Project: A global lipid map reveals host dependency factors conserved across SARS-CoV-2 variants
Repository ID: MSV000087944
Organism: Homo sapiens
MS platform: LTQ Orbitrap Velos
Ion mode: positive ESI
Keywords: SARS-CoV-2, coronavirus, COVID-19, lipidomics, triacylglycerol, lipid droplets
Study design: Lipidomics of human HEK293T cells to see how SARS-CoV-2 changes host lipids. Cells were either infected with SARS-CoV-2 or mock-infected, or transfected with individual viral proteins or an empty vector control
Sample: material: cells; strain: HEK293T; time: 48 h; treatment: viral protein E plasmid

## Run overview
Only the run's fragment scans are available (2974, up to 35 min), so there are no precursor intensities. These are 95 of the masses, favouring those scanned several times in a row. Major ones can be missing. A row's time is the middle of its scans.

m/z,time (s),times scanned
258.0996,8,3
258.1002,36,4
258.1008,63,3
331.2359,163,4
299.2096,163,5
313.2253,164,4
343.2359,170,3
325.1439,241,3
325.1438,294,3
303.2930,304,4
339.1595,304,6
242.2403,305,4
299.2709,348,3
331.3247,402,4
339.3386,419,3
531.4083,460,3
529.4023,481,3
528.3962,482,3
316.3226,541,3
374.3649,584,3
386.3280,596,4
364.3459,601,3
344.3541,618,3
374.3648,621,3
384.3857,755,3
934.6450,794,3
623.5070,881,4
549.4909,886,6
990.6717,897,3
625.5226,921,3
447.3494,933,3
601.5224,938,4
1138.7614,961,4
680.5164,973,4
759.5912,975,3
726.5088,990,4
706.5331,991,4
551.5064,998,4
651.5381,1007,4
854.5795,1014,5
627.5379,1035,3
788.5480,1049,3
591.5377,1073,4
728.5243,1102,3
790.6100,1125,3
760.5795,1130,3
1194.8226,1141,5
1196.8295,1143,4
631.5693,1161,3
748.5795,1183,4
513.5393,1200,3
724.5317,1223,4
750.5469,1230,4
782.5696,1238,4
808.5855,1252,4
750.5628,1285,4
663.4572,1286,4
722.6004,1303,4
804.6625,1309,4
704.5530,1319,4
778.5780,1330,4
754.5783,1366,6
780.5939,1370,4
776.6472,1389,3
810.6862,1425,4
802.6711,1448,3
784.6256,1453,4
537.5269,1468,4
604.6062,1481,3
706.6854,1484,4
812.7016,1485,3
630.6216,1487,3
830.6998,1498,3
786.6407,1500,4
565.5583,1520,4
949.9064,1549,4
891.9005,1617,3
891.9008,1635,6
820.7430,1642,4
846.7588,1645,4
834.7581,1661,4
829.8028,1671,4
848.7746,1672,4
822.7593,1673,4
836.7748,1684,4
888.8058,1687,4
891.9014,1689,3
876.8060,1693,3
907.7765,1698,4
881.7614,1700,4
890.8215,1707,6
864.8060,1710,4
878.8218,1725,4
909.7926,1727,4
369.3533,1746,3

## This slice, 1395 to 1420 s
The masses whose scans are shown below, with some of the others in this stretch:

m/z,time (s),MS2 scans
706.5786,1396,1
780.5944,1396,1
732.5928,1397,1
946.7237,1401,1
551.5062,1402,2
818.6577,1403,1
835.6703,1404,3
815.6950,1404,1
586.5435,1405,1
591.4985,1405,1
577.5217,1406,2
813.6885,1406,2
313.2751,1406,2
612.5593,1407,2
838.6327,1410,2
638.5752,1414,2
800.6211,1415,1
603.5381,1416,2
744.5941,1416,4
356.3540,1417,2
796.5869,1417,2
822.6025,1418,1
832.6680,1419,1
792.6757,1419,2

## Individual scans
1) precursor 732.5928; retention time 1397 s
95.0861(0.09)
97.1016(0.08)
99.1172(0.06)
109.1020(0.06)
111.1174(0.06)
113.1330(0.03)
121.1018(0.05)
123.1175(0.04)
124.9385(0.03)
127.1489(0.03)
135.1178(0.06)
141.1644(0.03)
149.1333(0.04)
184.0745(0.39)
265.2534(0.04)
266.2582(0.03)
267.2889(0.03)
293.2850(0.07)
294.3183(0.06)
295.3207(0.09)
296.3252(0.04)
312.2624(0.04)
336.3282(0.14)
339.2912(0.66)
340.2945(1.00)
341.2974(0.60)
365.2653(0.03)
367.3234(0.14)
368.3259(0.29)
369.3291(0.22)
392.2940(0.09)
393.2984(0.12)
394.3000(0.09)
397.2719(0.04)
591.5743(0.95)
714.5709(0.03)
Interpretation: Tentative composition C41H83NO7P+. Class: Glycerophospholipids.
Peaks:
591.5743 = C39H75O3+ (loss of C2H8NO4P)
392.2940 = C20H43NO4P+
367.3234 = C23H43O3+
339.2912 = C21H39O3+
336.3282 = C22H42NO+
294.3183 = C20H40N+
293.2850 = C20H37O+
265.2534 = C18H33O+
184.0745 = C5H15NO4P+
135.1178 = C10H15+
123.1175 = C9H15+
121.1018 = C9H13+
111.1174 = C8H15+
109.1020 = C8H13+
99.1172 = C7H15+
97.1016 = C7H13+
95.0861 = C7H11+

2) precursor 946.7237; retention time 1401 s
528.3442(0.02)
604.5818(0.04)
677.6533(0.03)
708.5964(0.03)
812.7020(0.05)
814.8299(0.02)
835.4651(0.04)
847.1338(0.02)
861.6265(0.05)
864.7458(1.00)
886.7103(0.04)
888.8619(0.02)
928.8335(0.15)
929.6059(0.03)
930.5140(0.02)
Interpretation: Tentative composition C52H100NO13+. This scan alone may not settle the call. Some main peaks are unassigned, so the spectrum may be mixed.

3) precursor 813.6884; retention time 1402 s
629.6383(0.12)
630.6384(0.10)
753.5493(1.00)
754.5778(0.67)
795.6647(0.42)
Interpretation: Composition C47H94N2O6P+; not identified further. This scan alone may not settle the call. Some main peaks are unassigned, so the spectrum may be mixed.

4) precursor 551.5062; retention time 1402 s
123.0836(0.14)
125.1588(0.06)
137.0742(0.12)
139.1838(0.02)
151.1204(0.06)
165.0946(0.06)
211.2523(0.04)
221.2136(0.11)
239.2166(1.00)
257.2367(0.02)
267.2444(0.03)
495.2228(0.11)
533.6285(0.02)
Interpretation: Composition C35H67O4+; not identified further. This scan alone may not settle the call. Some main peaks are unassigned, so the spectrum may be mixed.

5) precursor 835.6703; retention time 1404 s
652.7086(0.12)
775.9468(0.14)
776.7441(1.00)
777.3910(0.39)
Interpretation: Composition C47H93N2NaO6P+; not identified further. This scan alone may not settle the call. Some main peaks are unassigned, so the spectrum may be mixed.

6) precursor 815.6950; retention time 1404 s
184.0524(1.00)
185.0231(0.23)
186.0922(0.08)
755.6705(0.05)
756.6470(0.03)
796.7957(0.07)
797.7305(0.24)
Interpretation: Tentative composition C47H94N2O6P+. The selected precursor is its M+2 isotope peak.

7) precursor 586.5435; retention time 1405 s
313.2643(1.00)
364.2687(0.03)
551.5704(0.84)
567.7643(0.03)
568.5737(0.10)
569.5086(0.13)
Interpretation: Composition C35H72NO5+; not identified further. This scan alone may not settle the call.

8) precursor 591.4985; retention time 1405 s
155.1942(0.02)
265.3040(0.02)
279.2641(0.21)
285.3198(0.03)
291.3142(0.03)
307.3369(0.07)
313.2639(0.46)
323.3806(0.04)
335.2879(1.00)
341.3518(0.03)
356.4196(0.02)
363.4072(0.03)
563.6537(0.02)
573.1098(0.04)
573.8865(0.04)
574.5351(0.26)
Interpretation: Composition C35H68NaO5+; not identified further. This ion alone may not settle the call.

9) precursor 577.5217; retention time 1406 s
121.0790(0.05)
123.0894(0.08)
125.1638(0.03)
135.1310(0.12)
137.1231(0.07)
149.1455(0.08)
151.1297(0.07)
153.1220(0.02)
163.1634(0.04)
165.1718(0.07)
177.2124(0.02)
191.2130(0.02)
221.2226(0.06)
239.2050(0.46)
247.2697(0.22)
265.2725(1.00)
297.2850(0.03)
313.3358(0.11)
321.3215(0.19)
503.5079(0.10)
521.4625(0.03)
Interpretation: Composition C37H69O4+; not identified further. This scan alone may not settle the call. Some main peaks are unassigned, so the spectrum may be mixed.

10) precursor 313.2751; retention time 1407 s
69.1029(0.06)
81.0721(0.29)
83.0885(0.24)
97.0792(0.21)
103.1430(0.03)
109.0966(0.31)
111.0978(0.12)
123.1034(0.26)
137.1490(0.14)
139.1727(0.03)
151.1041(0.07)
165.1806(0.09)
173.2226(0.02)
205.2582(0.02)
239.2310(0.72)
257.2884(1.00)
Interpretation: Composition C19H37O3+; not identified further. This scan alone may not settle the call. Some main peaks are unassigned, so the spectrum may be mixed.

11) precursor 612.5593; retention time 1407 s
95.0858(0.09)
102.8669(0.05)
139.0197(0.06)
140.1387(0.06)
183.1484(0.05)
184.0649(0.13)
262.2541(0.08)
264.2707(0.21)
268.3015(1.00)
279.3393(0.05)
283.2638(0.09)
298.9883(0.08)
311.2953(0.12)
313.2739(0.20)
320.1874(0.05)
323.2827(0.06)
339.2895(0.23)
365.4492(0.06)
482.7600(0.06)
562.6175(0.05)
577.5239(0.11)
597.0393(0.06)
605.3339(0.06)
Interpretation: Composition C37H74NO5+; not identified further. Class: Glycerolipids. This scan alone may not settle the call.
Peaks:
577.5239 = C37H69O4+ (loss of H2O + NH3)
311.2953 = C20H39O2+
268.3015 = C18H38N+
264.2707 = C18H34N+
262.2541 = C18H32N+
95.0858 = C7H11+

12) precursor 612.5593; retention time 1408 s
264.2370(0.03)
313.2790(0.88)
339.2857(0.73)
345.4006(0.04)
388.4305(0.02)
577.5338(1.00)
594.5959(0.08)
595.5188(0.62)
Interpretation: Composition C37H74NO5+; not identified further. This scan alone may not settle the call.

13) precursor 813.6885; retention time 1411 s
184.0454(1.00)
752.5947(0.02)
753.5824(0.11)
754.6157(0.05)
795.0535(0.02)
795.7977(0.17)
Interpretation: Tentative composition C47H94N2O6P+. Class: Sphingolipids.
Peaks:
754.6157 = C44H85NO6P+ (loss of C3H9N)

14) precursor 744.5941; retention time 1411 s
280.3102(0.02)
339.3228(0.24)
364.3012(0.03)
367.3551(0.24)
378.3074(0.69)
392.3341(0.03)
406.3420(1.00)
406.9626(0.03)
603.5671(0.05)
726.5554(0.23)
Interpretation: Tentative composition C42H83NO7P+. This scan alone may not settle the call.

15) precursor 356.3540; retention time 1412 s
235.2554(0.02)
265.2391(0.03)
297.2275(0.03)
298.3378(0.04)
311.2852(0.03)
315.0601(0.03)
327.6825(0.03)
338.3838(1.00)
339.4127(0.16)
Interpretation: Composition C22H46NO2+; not identified further. Some main peaks are unassigned, so the spectrum may be mixed.

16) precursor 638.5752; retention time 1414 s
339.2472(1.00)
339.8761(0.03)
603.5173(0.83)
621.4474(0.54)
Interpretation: Composition C39H76NO5+; not identified further. This scan alone may not settle the call. Some main peaks are unassigned, so the spectrum may be mixed.

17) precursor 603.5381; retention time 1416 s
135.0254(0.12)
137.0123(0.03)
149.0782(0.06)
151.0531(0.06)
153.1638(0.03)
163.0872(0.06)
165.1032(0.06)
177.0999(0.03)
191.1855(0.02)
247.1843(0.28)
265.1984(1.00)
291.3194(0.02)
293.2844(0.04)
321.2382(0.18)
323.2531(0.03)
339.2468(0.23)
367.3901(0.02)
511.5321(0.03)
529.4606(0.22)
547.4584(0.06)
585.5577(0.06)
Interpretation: Tentative composition C39H71O4+. Some main peaks are unassigned, so the spectrum may be mixed.

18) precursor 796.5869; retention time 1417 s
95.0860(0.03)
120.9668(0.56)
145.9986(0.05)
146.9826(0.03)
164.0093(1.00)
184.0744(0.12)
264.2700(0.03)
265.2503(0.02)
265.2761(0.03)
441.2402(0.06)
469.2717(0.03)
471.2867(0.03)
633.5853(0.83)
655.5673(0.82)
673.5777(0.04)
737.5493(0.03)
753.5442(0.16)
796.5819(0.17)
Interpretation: Tentative composition C43H84NNaO8P+. Class: Glycerophospholipids.
Peaks:
796.5819 = C43H84NNaO8P+ (precursor)
753.5442 = C41H79NaO8P+ (loss of C2H5N)
655.5673 = C41H76NaO4+ (loss of C2H8NO4P)
633.5853 = C41H77O4+ (loss of C2H7NNaO4P)
441.2402 = C21H39NaO6P+
164.0093 = C2H8NNaO4P+
145.9986 = C2H6NNaO3P+

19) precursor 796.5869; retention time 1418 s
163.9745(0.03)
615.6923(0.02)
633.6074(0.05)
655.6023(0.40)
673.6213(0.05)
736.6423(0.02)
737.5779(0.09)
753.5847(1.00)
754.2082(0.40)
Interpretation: Tentative composition C43H84NNaO8P+. This scan alone may not settle the call. Some main peaks are unassigned, so the spectrum may be mixed.

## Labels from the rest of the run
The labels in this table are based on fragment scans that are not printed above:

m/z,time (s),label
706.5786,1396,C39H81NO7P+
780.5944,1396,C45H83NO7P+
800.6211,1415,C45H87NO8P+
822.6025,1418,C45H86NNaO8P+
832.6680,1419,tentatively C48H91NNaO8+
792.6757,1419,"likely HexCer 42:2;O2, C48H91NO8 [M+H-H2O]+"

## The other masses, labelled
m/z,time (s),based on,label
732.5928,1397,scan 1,tentatively C41H83NO7P+
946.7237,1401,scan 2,tentatively C52H100NO13+ (the spectrum may be mixed)
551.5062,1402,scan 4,probably C35H67O4+ (the spectrum may be mixed)
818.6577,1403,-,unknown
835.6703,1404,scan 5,probably C47H93N2NaO6P+ (the spectrum may be mixed)
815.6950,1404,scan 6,perhaps an isotope peak of C47H94N2O6P+
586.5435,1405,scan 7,probably C35H72NO5+
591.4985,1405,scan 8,probably C35H68NaO5+
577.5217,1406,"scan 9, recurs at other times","probably C37H69O4+ (the spectrum may be mixed) (perhaps background, or a peak's tail)"
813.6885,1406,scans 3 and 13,probably C47H94N2O6P+ (the spectrum may be mixed)
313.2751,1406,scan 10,probably C19H37O3+ (the spectrum may be mixed)
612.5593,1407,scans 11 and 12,probably C37H74NO5+
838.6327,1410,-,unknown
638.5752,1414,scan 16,probably C39H76NO5+ (the spectrum may be mixed)
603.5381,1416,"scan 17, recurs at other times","tentatively C39H71O4+ (the spectrum may be mixed) (perhaps background, or a peak's tail)"
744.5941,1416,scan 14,tentatively C42H83NO7P+
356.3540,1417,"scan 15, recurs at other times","probably C22H46NO2+ (the spectrum may be mixed) (perhaps background, or a peak's tail)"
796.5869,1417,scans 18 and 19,tentatively C43H84NNaO8P+